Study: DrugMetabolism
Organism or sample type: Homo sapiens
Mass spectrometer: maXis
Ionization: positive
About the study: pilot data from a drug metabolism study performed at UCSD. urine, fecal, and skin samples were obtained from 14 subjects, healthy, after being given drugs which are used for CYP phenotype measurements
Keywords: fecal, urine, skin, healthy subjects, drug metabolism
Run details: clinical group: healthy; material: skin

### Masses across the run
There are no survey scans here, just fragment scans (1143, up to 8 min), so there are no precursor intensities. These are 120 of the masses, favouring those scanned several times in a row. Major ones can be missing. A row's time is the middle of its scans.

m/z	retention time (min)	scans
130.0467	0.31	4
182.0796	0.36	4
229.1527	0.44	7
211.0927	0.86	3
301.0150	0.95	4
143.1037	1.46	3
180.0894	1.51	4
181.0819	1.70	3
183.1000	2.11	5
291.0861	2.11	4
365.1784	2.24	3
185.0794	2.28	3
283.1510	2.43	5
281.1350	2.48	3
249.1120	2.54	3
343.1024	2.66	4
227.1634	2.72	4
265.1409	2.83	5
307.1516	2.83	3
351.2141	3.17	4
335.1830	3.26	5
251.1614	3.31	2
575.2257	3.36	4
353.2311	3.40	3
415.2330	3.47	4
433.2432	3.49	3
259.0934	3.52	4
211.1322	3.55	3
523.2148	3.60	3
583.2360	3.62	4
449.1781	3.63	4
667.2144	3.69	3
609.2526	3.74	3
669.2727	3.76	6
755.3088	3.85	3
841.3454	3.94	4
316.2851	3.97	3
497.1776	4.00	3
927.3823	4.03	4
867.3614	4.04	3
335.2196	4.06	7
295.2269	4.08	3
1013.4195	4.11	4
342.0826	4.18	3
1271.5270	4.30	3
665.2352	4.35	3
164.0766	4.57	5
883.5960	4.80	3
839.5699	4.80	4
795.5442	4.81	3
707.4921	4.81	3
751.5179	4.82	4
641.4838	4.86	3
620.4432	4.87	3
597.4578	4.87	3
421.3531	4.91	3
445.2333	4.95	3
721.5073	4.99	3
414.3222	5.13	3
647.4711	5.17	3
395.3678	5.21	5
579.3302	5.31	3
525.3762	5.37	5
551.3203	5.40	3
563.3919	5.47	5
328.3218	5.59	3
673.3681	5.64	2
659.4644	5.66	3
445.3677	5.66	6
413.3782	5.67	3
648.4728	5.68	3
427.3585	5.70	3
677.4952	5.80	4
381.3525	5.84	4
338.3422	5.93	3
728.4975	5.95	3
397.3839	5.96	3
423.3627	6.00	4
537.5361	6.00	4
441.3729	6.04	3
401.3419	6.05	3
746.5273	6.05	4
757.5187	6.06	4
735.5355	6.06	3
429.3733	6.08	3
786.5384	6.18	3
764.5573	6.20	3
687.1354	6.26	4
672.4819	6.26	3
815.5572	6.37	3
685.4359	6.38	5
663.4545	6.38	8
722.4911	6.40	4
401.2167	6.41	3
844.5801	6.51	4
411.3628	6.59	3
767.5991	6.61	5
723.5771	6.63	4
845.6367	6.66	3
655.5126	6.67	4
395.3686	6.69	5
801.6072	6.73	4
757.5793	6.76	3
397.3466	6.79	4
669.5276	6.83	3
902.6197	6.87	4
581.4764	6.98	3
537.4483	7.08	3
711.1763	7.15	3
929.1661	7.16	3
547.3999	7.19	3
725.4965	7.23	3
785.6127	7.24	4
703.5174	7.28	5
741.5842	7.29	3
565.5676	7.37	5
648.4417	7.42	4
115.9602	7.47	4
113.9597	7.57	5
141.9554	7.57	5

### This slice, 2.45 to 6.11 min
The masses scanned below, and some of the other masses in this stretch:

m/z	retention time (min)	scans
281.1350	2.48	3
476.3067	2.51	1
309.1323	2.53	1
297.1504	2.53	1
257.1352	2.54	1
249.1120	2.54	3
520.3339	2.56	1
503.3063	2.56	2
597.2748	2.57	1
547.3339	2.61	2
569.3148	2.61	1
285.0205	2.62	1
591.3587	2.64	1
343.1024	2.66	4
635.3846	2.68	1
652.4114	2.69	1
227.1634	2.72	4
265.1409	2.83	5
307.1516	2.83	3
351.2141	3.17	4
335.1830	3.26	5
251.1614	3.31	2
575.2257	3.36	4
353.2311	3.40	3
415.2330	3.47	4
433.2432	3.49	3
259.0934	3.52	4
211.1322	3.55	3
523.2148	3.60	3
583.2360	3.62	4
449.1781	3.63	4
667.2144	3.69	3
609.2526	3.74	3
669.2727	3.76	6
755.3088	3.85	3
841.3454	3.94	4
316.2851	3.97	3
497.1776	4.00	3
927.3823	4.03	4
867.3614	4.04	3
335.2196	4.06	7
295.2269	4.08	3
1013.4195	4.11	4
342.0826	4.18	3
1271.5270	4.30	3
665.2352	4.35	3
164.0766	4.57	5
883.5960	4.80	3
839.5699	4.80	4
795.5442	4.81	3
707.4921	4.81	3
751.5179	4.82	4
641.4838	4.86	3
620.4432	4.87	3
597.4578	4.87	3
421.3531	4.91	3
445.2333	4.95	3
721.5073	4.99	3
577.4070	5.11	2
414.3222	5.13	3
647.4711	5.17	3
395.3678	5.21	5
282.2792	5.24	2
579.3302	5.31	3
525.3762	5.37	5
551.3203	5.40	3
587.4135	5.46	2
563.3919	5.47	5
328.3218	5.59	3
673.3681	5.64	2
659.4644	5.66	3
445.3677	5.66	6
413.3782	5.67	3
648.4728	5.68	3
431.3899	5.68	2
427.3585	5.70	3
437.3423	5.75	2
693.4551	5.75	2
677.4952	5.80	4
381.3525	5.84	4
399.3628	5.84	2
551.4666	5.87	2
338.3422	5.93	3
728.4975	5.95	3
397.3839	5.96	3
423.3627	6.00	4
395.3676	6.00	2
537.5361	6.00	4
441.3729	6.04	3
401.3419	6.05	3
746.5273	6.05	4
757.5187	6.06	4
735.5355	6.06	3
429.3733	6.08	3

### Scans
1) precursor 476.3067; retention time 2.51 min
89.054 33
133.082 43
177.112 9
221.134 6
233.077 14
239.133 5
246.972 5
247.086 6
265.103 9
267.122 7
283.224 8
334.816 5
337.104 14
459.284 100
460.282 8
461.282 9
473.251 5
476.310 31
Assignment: Best ion formula, uncertain: C20H46NO11+. This scan alone may not settle the call.

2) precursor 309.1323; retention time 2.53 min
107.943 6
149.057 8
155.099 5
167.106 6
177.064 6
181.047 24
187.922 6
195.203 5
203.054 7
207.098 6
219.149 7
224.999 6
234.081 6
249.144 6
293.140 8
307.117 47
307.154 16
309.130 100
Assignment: Composition C14H22NaO6+; not identified further. This scan alone may not settle the call.

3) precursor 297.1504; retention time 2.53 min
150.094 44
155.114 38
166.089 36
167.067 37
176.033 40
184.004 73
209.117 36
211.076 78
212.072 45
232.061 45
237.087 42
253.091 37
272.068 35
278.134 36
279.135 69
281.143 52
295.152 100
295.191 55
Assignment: Best ion formula, uncertain: C19H21O3+. This scan alone may not settle the call.

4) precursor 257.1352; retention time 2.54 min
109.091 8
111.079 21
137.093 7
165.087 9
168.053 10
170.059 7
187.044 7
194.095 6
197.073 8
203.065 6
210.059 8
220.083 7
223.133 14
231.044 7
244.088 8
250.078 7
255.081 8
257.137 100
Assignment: Precursor loses C6H10O4 to 111.079. Formula: undetermined. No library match.

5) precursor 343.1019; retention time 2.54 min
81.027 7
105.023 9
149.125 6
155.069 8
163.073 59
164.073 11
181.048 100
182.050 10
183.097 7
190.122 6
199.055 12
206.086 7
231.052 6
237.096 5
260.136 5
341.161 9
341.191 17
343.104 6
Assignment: Tentatively COc1cc(C(=O)OCC2OC(O)C(O)C(O)C2O)cc(OC)c1O or a related isomer (C15H20O10, [M+H-H2O]+). This scan alone may not settle the call. (p = 0.51).
Peaks: 155.069: C8H11O3+ (C7H8O6 lost); 181.048: C9H9O4+ (C6H10O5 lost); 343.104: C15H19O9+ precursor
Possible structures for C15H20O10 [M+H-H2O]+ (probability): COc1cc(C(=O)OCC2OC(O)C(O)C(O)C2O)cc(OC)c1O (0.34); Benzoic acid + 1O, 2MeO, O-Hex, COc1cc(C(=O)OC2OC(CO)C(O)C(O)C2O)cc(OC)c1O (0.05); not listed (0.61)

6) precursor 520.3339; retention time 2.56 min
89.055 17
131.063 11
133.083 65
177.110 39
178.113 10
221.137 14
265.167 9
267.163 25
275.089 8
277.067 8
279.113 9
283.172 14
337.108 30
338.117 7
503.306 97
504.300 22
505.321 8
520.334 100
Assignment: Best ion formula, uncertain: C22H50NO12+. (p = 0.75).
Peaks: 177.110: C8H17O4+; 221.137: C10H21O5+; 283.172: C12H27O7+; 503.306: C22H47O12+ (NH3 lost); 504.300: C21H46NO12+ (CH4 lost); 520.334: C22H50NO12+ precursor

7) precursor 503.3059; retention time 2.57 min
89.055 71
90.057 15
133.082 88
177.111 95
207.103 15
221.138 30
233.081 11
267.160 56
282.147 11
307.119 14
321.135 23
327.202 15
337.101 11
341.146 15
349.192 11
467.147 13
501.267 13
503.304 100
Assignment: [M+H]+ of C22H46O12, probably undecaethylene glycol, OCCOCCOCCOCCOCCOCCOCCOCCOCCOCCOCCO.

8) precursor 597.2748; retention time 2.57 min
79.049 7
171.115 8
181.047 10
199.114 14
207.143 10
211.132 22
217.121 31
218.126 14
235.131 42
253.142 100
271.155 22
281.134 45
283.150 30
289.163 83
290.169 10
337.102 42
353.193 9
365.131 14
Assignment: Ion C26H45O15+, likely [M+H]+ of C26H44O15; structure open. (p = 0.88).
Peaks: 171.115: C13H15+; 181.047: C9H9O4+; 211.132: C12H19O3+; 217.121: C14H17O2+; 235.131: C14H19O3+; 253.142: C14H21O4+; 271.155: C14H23O5+; 281.134: C15H21O5+; 283.150: C22H19+; 289.163: C14H25O6+; 353.193: C19H29O6+

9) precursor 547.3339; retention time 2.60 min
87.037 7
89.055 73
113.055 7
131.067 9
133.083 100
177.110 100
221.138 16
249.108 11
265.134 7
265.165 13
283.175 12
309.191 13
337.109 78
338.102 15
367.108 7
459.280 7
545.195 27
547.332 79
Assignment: [M+H]+ of C24H50O13; best candidate, uncertain: dodecaethylene glycol, OCCOCCOCCOCCOCCOCCOCCOCCOCCOCCOCCOCCO. Some main peaks are unassigned, so the spectrum may be mixed.

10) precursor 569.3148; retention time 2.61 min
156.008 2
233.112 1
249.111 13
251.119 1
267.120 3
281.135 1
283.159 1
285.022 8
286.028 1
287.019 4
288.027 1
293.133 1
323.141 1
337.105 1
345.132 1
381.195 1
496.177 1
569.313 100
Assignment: Comes out with scan 9, and the two masses fit one molecule, C24H50O13, as [M+H]+ there and [M+Na]+ here. [M+Na]+ of C24H50O13, probably dodecaethylene glycol, OCCOCCOCCOCCOCCOCCOCCOCCOCCOCCOCCOCCO. This ion alone may not settle the call. (p = 0.78).
Peaks: 249.111: C14H17O4+; 569.313: C24H50NaO13+ precursor

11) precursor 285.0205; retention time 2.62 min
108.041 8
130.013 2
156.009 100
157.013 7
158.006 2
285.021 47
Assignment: [M+H]+ of C10H9ClN4O2S, probably Sulfachloropyridazine, Nc1ccc(S(=O)(=O)Nc2ccc(Cl)nn2)cc1. (p = 0.89). Class: Benzene and substituted derivatives.
Possible structures for C10H9ClN4O2S [M+H]+ (probability): Sulfachloropyridazine, Nc1ccc(S(=O)(=O)Nc2ccc(Cl)nn2)cc1 (0.89); Sulfaclozine, Nc1ccc(S(=O)(=O)Nc2cncc(Cl)n2)cc1 (0.04); not listed (0.07)

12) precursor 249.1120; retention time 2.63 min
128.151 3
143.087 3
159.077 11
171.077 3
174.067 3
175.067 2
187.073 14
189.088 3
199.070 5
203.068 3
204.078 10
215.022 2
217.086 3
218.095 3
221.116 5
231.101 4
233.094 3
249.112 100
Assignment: Best ion formula, uncertain: C14H17O4+. (p = 0.86).
Peaks: 187.073: C12H11O2+ (C2H6O2 lost); 189.088: C12H13O2+ (C2H4O2 lost); 203.068: C12H11O3+ (C2H6O lost); 217.086: C13H13O3+ (CH4O lost); 221.116: C13H17O3+ (CO lost); 231.101: C14H15O3+ (H2O lost); 249.112: C14H17O4+ precursor

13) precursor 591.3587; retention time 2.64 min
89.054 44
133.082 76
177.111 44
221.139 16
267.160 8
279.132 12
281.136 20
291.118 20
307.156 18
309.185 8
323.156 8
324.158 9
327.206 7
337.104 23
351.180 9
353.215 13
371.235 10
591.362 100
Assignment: Composition C26H55O14+; not identified further. This scan alone may not settle the call.

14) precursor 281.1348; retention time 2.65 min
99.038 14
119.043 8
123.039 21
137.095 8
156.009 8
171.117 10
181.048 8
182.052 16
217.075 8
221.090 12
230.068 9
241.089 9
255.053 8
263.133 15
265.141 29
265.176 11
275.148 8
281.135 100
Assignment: Best ion formula, uncertain: C15H21O5+. This scan alone may not settle the call.

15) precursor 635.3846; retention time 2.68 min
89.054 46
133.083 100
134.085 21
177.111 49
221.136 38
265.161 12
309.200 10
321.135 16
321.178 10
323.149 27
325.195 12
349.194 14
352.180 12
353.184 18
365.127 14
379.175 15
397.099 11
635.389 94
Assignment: Composition C28H59O15+; not identified further. This scan alone may not settle the call.

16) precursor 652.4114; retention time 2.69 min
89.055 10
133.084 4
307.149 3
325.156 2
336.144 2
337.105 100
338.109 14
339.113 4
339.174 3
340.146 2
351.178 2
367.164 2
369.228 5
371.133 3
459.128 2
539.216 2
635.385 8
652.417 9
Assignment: Best ion formula, uncertain: C28H62NO15+.

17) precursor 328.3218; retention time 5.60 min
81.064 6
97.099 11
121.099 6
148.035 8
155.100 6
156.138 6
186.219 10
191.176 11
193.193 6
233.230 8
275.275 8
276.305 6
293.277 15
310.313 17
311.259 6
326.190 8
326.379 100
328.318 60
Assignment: Best ion formula, uncertain: C20H42NO2+. Some main peaks are unassigned, so the spectrum may be mixed.

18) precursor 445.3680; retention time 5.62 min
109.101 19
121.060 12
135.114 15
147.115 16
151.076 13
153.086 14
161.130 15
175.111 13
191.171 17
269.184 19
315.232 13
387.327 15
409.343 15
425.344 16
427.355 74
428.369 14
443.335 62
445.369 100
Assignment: Best ion formula, uncertain: C29H49O3+.

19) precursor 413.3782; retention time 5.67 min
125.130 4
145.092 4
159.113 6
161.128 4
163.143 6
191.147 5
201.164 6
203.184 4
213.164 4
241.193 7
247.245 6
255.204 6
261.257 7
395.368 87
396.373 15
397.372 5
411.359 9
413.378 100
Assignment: Ion C29H49O+, likely [M+H]+ of C29H48O; structure open. (p = 0.82).
Peaks: 125.130: C9H17+; 201.164: C15H21+; 213.164: C16H21+; 241.193: C18H25+ (C11H24O lost); 261.257: C19H33+ (C10H16O lost); 395.368: C29H47+ (H2O lost); 413.378: C29H49O+ precursor
Possible structures for C29H48O [M+H]+ (probability): 4,4-dimethyl-8,14-cholestadien-3beta-ol, CC(C)CCCC(C)C1CC=C2C3=C(CCC21C)C1(C)CCC(O)C(C)(C)C1CC3 (0.14); CC(C)=CCCC(C)C1CCC2C3=C(CCC21C)C1(C)CC(C)(C)C(O)CC1CC3 (0.09); 4alpha-Methylfecosterol, C=C(CCC(C)C1CCC2C3=C(CCC21C)C1(C)CCC(O)C(C)C1CC3)C(C)C (0.08); CC(C)C(=CCO)CCC(C)C1CCC2C3=C(CCC21C)C1(C)CCCCC1CC3 (0.04); not listed (0.65)

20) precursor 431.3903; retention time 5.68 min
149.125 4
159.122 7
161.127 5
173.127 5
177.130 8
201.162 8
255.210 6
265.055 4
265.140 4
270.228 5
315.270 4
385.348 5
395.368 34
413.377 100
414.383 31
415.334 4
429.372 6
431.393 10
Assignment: Best ion formula, uncertain: C29H51O2+. (p = 0.57).
Peaks: 201.162: C15H21+; 315.270: C22H35O+ (C7H16O lost); 385.348: C27H45O+ (C2H6O lost); 395.368: C29H47+ (2 H2O lost); 413.377: C29H49O+ (H2O lost)

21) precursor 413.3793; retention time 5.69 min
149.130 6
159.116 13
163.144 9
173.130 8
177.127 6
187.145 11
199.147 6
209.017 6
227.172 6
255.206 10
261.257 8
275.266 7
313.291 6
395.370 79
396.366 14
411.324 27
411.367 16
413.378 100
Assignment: Best ion formula, uncertain: C29H49O+. (p = 0.59).
Peaks: 149.130: C11H17+; 159.116: C12H15+; 173.130: C13H17+; 177.127: C12H17O+; 199.147: C15H19+; 261.257: C19H33+ (C10H16O lost); 313.291: C23H37+ (C6H12O lost); 395.370: C29H47+ (H2O lost); 413.378: C29H49O+ precursor
Possible structures for C29H48O [M+H]+ (probability): 4,4-dimethyl-8,14-cholestadien-3beta-ol, CC(C)CCCC(C)C1CC=C2C3=C(CCC21C)C1(C)CCC(O)C(C)(C)C1CC3 (0.19); CC(C)CCCC(C)C1CCC2C3=CC=C4C(C)(C)C(O)CCC4(C)C3CCC21C (0.04); not listed (0.77)

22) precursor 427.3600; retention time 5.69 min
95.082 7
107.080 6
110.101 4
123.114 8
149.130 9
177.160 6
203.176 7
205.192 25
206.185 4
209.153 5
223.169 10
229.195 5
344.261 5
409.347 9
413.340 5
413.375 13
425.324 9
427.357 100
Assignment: Composition C29H47O2+; not identified further. This scan alone may not settle the call.

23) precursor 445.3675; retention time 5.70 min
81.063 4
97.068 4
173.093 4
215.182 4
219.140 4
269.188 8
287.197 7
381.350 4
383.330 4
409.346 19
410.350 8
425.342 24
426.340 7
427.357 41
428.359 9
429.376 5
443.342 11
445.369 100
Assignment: Best ion formula, uncertain: C29H49O3+. (p = 0.89).
Peaks: 287.197: C19H27O2+ (C10H22O lost); 381.350: C28H45+ (CH2O2 + H2O lost); 383.330: C27H43O+ (C2H6O2 lost); 409.346: C29H45O+ (2 H2O lost); 427.357: C29H47O2+ (H2O lost); 445.369: C29H49O3+ precursor
Possible structures for C29H48O3 [M+H]+ (probability): 23-methylergosta-7, 22-diene-3beta, 5alpha, 6beta-triol, CC(=CC(C)C1CCC2C3=CC(O)C4(O)CC(O)CCC4(C)C3CCC21C)C(C)C(C)C (0.07); globosterol, CC(C)C(C)CC=CC(C)C1CCC2C3=CC(O)C4(O)CC(O)CCC4(C)C3CCC21C (0.06); CCC(CCC(C)C1CCC2C1(C)CCC1C23C=CC2(CC(O)CCC12C)OO3)C(C)C (0.03); not listed (0.84)

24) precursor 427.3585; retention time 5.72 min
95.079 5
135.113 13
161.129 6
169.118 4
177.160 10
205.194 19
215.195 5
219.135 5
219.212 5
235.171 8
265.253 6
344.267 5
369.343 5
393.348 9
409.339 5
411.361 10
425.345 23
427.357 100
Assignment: Composition C29H47O2+; not identified further. This scan alone may not settle the call.

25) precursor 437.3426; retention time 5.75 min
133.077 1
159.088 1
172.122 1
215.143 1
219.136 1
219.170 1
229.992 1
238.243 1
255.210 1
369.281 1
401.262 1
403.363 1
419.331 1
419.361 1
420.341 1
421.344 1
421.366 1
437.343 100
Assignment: Best ion formula, uncertain: C30H45O2+. This scan alone may not settle the call.

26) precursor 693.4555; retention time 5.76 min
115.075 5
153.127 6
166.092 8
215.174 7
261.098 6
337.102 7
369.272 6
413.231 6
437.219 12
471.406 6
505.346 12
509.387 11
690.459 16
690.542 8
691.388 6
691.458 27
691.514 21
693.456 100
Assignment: Composition C37H66NaO10+; not identified further. This ion alone may not settle the call.

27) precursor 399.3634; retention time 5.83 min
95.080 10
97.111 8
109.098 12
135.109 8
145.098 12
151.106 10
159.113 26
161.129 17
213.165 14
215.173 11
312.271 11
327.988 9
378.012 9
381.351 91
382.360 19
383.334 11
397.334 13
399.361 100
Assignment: Best ion formula, uncertain: C28H47O+.

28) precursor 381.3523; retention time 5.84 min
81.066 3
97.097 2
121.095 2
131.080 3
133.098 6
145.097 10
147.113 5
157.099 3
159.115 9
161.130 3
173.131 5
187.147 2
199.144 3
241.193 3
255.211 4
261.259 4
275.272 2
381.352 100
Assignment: Composition C28H45+; not identified further. This scan alone may not settle the call.

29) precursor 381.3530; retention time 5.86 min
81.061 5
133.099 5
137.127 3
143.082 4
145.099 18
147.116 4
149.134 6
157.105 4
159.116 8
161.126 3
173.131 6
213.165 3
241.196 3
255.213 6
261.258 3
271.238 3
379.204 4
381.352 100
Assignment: Best ion formula, uncertain: C28H45+. This scan alone may not settle the call.

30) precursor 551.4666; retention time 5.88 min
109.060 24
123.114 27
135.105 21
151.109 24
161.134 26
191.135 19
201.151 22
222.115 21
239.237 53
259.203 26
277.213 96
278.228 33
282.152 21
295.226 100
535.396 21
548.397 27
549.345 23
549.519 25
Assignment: Best ion formula, uncertain: C34H63O5+.

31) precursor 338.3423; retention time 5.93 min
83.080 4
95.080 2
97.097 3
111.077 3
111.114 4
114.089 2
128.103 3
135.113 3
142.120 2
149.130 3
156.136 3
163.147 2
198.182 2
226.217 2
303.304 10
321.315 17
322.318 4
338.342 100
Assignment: Composition C22H44NO+; not identified further. This scan alone may not settle the call.

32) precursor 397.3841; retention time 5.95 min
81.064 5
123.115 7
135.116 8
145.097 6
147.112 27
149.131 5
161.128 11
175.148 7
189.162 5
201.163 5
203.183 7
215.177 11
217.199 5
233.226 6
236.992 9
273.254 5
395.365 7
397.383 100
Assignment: Best ion formula, uncertain: C29H49+.

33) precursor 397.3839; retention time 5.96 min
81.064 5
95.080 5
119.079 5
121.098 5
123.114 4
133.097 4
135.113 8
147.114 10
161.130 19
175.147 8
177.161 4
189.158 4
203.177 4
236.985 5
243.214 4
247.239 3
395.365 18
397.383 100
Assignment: Best ion formula, uncertain: C29H49+.

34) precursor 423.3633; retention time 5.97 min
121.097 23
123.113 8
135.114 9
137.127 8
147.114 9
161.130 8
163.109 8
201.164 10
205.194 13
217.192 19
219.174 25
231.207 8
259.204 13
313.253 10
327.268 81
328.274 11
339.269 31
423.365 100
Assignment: Ion C30H47O+, likely [M+H]+ of C30H46O; structure open. (p = 0.81).
Peaks: 161.130: C12H17+; 201.164: C15H21+; 205.194: C15H25+; 217.192: C16H25+; 219.174: C15H23O+; 259.204: C18H27O+ (C12H20 lost); 313.253: C22H33O+ (C8H14 lost); 327.268: C23H35O+ (C7H12 lost); 339.269: C24H35O+ (C6H12 lost); 423.365: C30H47O+ precursor

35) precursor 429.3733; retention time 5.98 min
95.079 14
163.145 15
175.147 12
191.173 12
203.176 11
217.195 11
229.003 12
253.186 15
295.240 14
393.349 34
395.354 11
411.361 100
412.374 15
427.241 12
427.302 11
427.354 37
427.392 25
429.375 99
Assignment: Composition C29H49O2+; not identified further.

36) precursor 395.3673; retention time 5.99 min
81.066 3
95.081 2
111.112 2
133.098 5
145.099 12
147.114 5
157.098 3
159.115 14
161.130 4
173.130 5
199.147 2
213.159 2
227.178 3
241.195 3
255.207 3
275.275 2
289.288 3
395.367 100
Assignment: Best ion formula, uncertain: C29H47+. This scan alone may not settle the call.

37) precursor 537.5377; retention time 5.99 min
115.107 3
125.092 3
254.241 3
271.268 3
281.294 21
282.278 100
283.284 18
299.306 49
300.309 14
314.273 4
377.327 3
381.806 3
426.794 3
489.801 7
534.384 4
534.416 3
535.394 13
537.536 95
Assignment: Tentatively N-[2-(hexadecanoylamino)ethyl]hexadecanamide, CCCCCCCCCCCCCCCC(=O)NCCNC(=O)CCCCCCCCCCCCCCC or a related isomer (C34H68N2O2, [M+H]+). (p = 0.64).
Peaks: 281.294: C18H37N2+; 282.278: C18H36NO+; 299.306: C18H39N2O+; 537.536: C34H69N2O2+ precursor

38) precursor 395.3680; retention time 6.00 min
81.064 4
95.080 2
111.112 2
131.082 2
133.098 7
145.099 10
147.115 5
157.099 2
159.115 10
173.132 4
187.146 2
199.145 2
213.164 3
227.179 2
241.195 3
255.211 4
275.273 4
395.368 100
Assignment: Best ion formula, uncertain: C29H47+. (p = 0.88).
Peaks: 147.115: C11H15+; 157.099: C12H13+; 159.115: C12H15+; 173.132: C13H17+; 187.146: C14H19+; 199.145: C15H19+ (C14H28 lost); 213.164: C16H21+ (C13H26 lost); 227.179: C17H23+ (C12H24 lost); 241.195: C18H25+ (C11H22 lost); 255.211: C19H27+ (C10H20 lost); 275.273: C20H35+ (C9H12 lost); 395.368: C29H47+ precursor
Possible structures (probability): Ikshusterol, CCC(CCC(C)C1CCC2C3C(O)C=C4CC(O)CCC4(C)C3CCC12C)C(C)C as [M+H-2H2O]+ (0.19); Stigmast-4-ene-3,6-diol, CCC(CCC(C)C1CCC2C3CC(O)C4=CC(O)CCC4(C)C3CCC12C)C(C)C as [M+H-2H2O]+ (0.04); CCC(CCC(C)C1CCC2C3C=CC4=CC=CCC4(C)C3CCC12C)C(C)C as [M+H]+ (0.04); not listed (0.73)

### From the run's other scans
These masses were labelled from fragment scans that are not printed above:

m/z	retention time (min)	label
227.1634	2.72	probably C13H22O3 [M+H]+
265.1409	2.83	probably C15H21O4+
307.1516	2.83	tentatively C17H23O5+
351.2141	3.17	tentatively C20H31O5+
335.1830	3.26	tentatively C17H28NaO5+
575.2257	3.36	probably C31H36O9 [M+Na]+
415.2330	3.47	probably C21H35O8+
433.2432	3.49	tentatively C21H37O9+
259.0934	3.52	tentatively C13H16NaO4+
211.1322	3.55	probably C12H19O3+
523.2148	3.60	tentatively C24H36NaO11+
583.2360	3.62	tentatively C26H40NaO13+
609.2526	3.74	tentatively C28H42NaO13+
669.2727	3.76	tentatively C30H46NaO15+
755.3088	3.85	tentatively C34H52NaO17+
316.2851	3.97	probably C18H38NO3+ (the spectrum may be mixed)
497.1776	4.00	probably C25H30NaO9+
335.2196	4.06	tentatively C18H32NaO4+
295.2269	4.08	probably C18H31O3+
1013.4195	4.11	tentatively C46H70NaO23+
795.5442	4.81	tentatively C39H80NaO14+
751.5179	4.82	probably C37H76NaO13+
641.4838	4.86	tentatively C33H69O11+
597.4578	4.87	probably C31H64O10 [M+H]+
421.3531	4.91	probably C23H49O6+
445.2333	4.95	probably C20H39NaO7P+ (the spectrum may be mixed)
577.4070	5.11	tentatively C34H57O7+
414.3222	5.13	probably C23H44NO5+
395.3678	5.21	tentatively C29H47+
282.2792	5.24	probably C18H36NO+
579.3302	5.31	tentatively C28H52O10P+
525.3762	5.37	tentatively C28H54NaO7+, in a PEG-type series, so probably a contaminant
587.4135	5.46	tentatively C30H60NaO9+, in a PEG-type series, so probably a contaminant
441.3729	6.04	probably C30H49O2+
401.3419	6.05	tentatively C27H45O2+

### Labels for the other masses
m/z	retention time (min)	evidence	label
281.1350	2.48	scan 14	tentatively C15H21O5+
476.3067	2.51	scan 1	tentatively C20H46NO11+, in a PEG-type series, so probably a contaminant
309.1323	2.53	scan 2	probably C14H22NaO6+
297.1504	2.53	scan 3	tentatively C19H21O3+
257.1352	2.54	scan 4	unknown
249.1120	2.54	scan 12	tentatively C14H17O4+
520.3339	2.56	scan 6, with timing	probably [M+NH4]+ of the molecule that gives 503.3063 (likely undecaethylene glycol), usually a lab contaminant
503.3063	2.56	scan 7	likely undecaethylene glycol, C22H46O12 [M+H]+, usually a lab contaminant
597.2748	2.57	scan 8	probably C26H44O15 [M+H]+
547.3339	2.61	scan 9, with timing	probably [M+H]+ of the molecule that gives 569.3148 (likely dodecaethylene glycol), usually a lab contaminant
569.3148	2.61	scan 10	likely dodecaethylene glycol, C24H50O13 [M+Na]+, usually a lab contaminant
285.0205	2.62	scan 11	likely Sulfachloropyridazine, C10H9ClN4O2S [M+H]+, often an added standard
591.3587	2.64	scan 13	probably C26H55O14+, in a PEG-type series, so probably a contaminant
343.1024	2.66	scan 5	tentatively COc1cc(C(=O)OCC2OC(O)C(O)C(O)C2O)cc(OC)c1O or an isomer, C15H20O10 [M+H-H2O]+
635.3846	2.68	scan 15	probably C28H59O15+, in a PEG-type series, so probably a contaminant
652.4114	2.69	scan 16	tentatively C28H62NO15+
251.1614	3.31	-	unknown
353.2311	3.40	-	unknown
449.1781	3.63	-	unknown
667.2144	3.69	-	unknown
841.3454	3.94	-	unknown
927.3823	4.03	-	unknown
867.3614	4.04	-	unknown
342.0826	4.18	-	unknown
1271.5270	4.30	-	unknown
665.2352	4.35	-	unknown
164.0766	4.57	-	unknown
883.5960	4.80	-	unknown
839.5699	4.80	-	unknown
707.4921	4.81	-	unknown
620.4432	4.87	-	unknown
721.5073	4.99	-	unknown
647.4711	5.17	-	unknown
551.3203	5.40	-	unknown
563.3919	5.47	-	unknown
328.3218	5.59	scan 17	tentatively C20H42NO2+ (the spectrum may be mixed)
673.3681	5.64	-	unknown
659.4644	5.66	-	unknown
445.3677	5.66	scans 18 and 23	tentatively C29H49O3+
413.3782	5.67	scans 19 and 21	probably C29H48O [M+H]+
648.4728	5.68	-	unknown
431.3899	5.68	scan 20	tentatively C29H51O2+
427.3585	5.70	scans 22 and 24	probably C29H47O2+
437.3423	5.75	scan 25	tentatively C30H45O2+
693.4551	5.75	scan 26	probably C37H66NaO10+
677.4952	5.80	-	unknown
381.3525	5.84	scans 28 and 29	probably C28H45+
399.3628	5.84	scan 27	tentatively C28H47O+
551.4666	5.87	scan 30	tentatively C34H63O5+
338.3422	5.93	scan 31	probably C22H44NO+
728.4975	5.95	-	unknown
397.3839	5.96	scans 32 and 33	tentatively C29H49+
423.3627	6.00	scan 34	probably C30H46O [M+H]+
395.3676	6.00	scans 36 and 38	tentatively C29H47+
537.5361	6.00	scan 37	tentatively N-[2-(hexadecanoylamino)ethyl]hexadecanamide or an isomer, C34H68N2O2 [M+H]+, usually a lab contaminant
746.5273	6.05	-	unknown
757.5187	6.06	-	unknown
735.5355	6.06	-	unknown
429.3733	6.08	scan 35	probably C29H49O2+

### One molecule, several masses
- At 2.56 min, 2 masses probably come from one molecule, likely undecaethylene glycol (C22H46O12), usually a lab contaminant: 503.3063 [M+H]+ and 520.3339 [M+NH4]+.
- At 2.61 min, 2 masses probably come from one molecule, likely dodecaethylene glycol (C24H50O13), usually a lab contaminant: 569.3148 [M+Na]+ and 547.3339 [M+H]+.